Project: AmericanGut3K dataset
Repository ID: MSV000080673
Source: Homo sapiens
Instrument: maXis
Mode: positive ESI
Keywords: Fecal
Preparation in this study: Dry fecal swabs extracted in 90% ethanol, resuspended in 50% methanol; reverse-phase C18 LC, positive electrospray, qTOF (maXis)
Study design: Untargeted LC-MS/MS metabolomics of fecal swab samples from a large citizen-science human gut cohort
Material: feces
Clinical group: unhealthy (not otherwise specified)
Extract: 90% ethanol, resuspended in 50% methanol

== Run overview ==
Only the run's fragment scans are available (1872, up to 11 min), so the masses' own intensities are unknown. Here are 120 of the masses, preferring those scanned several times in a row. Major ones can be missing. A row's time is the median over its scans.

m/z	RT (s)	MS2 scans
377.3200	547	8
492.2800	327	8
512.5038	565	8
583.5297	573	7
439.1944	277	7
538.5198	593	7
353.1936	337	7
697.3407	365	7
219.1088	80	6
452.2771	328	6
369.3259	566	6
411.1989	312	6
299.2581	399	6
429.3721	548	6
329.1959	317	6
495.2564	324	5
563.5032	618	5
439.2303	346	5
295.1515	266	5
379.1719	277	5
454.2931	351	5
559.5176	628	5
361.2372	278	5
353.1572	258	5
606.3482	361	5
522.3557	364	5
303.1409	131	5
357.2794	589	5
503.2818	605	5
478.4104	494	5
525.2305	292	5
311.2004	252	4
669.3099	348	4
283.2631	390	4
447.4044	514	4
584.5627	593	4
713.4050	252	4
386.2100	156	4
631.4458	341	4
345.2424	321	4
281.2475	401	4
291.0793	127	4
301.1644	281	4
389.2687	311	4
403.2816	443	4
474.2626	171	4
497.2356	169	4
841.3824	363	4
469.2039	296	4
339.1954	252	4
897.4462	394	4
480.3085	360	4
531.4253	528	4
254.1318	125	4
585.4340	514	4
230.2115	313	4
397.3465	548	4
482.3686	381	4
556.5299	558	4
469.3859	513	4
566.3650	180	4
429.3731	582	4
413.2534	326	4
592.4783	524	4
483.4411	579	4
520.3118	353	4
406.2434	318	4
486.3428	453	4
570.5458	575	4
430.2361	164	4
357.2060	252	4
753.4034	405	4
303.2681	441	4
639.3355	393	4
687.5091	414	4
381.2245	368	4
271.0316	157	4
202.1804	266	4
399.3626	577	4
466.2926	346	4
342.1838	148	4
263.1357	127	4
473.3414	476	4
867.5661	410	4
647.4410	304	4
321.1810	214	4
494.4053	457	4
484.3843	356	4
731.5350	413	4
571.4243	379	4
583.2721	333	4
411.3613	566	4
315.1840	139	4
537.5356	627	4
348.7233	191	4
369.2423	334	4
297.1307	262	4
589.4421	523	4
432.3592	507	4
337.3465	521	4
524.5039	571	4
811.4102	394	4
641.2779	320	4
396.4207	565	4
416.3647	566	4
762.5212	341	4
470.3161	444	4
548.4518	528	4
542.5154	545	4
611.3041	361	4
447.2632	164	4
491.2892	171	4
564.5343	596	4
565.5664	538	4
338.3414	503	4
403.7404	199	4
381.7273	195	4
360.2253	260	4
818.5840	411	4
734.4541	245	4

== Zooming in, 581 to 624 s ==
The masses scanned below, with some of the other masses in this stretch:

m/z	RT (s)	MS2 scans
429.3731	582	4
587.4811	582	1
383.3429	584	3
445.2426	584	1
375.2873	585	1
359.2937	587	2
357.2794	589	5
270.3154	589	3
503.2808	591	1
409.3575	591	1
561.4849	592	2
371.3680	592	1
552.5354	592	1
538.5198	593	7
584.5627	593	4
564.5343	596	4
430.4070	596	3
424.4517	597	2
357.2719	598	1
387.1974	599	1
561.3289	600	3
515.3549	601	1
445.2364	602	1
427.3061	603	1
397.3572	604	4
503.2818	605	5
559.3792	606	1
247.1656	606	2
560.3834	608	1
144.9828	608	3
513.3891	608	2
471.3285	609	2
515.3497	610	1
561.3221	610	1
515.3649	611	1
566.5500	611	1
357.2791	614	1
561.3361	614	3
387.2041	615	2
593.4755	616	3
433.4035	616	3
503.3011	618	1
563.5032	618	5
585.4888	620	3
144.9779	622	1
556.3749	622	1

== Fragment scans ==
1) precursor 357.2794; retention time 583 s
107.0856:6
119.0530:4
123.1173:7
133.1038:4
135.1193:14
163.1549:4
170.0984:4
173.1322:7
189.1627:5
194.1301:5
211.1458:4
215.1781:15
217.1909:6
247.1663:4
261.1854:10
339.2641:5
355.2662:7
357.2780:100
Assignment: Peaks explained: 261.1854 C17H25O2+, 215.1781 C16H23+. A weak lead: FA 24:6, C24H36O2, [M+H]+.

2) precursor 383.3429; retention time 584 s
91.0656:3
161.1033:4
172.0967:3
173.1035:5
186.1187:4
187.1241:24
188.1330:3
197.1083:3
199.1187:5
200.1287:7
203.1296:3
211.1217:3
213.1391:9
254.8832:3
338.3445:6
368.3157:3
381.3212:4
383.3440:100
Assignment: Ion formula probably C26H43N2+.

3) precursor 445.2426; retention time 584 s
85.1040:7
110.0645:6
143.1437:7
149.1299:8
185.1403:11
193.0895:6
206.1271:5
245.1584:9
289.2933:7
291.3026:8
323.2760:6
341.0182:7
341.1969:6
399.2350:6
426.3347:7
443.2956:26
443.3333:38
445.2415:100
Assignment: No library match. No formula scored well. Mass differences fit CH2O2 to 399.2350. Small ions: 143.1437 C9H19O+.

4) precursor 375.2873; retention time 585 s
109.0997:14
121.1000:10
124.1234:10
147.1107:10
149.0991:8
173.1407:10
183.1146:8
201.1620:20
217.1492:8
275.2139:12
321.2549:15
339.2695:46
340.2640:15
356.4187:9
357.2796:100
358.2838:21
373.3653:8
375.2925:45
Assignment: Peaks explained: 357.2796 C24H37O2+, 339.2695 C24H35O+, 121.1000 C9H13+. Ion formula probably C24H39O3+.

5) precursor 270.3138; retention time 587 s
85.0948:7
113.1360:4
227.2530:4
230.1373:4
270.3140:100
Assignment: Composition C18H40N+; not identified further. A better scan would help confirm this.

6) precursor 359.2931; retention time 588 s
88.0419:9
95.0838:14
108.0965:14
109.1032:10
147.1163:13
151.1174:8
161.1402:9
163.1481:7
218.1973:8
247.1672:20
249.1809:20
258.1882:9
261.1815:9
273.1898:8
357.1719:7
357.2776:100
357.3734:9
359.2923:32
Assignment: Composition C24H39O2+; not identified further. A better scan would help confirm this.

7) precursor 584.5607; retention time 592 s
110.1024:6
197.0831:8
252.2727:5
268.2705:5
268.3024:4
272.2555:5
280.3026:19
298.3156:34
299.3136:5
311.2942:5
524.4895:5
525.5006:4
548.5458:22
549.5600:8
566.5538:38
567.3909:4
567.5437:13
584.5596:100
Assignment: Composition C36H74NO4+; not identified further.

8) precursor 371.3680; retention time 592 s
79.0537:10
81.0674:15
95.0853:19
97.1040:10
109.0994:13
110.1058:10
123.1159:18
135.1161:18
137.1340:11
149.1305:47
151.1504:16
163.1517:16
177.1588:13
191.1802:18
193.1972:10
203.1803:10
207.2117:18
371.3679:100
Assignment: Composition C27H47+; not identified further.

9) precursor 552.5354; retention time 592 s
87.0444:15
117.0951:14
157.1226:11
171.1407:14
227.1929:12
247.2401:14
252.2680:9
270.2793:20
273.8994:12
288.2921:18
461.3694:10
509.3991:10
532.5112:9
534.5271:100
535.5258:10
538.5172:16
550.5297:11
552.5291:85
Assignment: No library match. No formula scored well. Small ions: 157.1226 C9H17O2+, 87.0444 C4H7O2+.

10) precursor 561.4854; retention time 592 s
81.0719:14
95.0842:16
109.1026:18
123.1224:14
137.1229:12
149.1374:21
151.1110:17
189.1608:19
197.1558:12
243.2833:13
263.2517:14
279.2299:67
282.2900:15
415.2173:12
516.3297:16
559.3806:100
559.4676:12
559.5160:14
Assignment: Ion formula probably C36H65O4+. A better scan would help confirm this.

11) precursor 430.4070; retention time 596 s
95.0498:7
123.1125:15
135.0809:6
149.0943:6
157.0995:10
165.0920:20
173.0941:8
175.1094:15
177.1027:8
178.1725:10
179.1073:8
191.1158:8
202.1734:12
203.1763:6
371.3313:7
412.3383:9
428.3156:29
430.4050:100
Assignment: Ion formula probably C29H52NO+. A better scan would help confirm this.

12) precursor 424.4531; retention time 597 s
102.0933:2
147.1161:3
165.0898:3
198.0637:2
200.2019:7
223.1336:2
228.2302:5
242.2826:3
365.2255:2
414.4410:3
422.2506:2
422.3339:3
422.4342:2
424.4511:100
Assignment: Ion formula probably C28H58NO+. A better scan would help confirm this.

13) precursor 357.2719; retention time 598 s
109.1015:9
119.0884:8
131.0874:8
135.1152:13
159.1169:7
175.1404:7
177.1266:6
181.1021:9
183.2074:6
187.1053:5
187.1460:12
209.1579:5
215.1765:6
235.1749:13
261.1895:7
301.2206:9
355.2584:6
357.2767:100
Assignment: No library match. No formula scored well. Small ions: 109.1015 C8H13+.

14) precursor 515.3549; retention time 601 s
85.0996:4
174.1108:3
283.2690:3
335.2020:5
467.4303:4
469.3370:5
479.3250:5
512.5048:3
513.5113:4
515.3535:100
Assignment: Ion formula probably C28H51O8+. A better scan would help confirm this.

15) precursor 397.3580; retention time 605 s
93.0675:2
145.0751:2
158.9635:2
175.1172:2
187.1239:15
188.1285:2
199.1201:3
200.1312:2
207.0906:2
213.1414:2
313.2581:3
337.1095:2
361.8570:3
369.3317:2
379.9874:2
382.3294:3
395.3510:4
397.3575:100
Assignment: Ion formula probably C27H45N2+.

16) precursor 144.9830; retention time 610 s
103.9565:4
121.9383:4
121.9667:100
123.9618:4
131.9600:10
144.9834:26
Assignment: Reads as inorganic or metal-containing ion.

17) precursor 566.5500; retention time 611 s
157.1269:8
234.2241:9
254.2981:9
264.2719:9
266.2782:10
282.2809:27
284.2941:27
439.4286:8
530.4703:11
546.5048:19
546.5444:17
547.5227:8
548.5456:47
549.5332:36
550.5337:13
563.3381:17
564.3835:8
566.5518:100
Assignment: Composition C36H72NO3+; not identified further.

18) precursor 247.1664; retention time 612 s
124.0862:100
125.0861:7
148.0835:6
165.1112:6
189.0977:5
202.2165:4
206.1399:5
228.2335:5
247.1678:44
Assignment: Composition C11H23N2O4+; not identified further. A better scan would help confirm this. Much of the strong signal is not assigned to this ion.

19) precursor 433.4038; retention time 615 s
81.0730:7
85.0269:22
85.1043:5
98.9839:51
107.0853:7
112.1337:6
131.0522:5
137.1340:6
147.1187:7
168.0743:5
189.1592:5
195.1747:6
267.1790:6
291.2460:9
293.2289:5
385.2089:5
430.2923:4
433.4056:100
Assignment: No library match. No formula scored well. Small ions: 107.0853 C8H11+.

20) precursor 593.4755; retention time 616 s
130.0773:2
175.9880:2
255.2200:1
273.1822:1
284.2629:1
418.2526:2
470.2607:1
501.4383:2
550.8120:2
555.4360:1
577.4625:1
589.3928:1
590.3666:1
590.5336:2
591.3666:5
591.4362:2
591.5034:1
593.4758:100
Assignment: Ion formula probably C36H65O6+. A better scan would help confirm this.

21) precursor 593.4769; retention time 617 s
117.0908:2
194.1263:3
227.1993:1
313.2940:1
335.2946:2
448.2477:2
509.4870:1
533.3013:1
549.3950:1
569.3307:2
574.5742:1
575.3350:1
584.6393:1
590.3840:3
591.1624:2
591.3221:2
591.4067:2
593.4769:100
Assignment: Ion formula probably C36H65O6+. A better scan would help confirm this.

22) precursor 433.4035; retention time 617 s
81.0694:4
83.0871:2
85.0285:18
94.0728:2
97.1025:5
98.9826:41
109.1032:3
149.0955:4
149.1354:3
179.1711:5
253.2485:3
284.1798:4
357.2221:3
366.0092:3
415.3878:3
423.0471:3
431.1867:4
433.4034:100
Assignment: Assigned product ions: 149.0955 C10H13O+, 85.0285 C4H5O2+, 81.0694 C6H9+. Ion formula probably C29H53O2+.

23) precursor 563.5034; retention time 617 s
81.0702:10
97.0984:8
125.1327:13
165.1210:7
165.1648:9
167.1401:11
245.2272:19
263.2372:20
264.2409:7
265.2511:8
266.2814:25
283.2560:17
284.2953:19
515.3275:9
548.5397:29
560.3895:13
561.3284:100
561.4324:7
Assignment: Ion formula probably C36H67O4+. Much of the strong signal is not assigned to this ion.

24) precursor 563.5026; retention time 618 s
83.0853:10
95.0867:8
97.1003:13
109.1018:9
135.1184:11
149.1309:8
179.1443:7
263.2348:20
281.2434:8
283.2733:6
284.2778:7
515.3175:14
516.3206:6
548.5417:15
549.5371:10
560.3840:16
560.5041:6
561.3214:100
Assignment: Assigned product ions: 263.2348 C18H31O+, 97.1003 C7H13+, 83.0853 C6H11+. Ion formula probably C36H67O4+. Much of the strong signal is not assigned to this ion.

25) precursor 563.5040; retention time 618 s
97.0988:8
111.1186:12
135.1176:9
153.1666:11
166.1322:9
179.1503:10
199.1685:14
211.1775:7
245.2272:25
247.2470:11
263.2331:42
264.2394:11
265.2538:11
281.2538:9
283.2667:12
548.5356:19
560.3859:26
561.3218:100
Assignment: Assigned ions: 245.2272 C18H29+, 199.1685 C12H23O2+, 135.1176 C10H15+. Ion formula probably C36H67O4+. Much of the strong signal is not assigned to this ion.

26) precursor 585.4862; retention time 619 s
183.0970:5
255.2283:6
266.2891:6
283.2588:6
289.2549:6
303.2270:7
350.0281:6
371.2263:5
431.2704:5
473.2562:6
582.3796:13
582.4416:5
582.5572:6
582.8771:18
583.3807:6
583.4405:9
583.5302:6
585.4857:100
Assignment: Ion formula probably C36H66NaO4+. This ion alone may not settle the call.

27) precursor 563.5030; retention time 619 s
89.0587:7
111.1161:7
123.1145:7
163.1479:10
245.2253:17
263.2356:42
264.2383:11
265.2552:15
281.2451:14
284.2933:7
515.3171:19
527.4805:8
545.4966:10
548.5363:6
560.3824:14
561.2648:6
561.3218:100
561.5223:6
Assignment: Peaks explained: 527.4805 C36H63O2+, 281.2451 C18H33O2+, 263.2356 C18H31O+, 245.2253 C18H29+, 163.1479 C12H19+, 111.1161 C8H15+. Composition C36H67O4+; not identified further. Much of the strong signal is not assigned to this ion.

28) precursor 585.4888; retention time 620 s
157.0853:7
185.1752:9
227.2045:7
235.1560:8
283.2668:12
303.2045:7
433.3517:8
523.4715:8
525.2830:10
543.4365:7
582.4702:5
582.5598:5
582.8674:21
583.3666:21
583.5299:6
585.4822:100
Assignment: Ion formula probably C36H66NaO4+. This ion alone may not settle the call.

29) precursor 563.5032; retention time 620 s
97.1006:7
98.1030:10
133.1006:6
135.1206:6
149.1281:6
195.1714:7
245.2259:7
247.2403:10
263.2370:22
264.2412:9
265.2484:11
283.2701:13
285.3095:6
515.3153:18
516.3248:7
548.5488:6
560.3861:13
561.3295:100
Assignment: Assigned ions: 263.2370 C18H31O+, 247.2403 C18H31+, 245.2259 C18H29+, 133.1006 C10H13+, 97.1006 C7H13+. Ion formula probably C36H67O4+. Much of the strong signal is not assigned to this ion.

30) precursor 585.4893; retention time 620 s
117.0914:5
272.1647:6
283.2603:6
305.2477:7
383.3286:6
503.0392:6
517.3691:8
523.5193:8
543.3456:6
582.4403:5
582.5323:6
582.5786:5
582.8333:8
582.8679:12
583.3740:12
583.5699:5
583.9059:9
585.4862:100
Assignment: Ion formula probably C36H66NaO4+. This ion alone may not settle the call.

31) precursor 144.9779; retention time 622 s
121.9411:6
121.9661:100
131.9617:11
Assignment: Reads as inorganic or metal-containing ion.

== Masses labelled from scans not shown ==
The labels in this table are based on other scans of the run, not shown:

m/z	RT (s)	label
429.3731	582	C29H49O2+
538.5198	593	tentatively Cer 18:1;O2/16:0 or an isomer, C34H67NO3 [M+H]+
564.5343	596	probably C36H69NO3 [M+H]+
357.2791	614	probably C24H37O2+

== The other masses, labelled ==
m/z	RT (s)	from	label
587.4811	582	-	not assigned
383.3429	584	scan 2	tentatively C26H43N2+
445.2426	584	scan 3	not assigned
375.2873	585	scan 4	tentatively C24H39O3+
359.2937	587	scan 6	probably C24H39O2+
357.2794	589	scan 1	tentatively FA 24:6, C24H36O2 [M+H]+
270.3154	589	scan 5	probably C18H40N+
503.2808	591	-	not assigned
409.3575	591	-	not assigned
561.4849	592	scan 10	tentatively C36H65O4+
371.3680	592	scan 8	probably C27H47+
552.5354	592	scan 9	not assigned
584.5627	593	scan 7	probably C36H74NO4+
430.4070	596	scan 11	tentatively C29H52NO+
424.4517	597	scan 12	tentatively C28H58NO+
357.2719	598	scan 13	not assigned
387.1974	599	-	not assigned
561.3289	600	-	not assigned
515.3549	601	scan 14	tentatively C28H51O8+
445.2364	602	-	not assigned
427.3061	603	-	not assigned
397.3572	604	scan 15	tentatively C27H45N2+
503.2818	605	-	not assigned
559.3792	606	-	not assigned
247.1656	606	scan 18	probably C11H23N2O4+ (the spectrum may be mixed)
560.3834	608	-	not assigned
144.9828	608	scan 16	probably an inorganic or metal-containing ion
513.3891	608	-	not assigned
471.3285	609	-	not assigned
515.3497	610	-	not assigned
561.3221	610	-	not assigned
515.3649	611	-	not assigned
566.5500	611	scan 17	probably C36H72NO3+
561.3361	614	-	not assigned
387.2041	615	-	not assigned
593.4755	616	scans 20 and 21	tentatively C36H65O6+
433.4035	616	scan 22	tentatively C29H53O2+
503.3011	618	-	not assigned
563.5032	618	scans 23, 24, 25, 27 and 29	tentatively C36H67O4+ (the spectrum may be mixed)
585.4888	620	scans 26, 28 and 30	tentatively C36H66NaO4+
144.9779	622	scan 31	probably an inorganic or metal-containing ion
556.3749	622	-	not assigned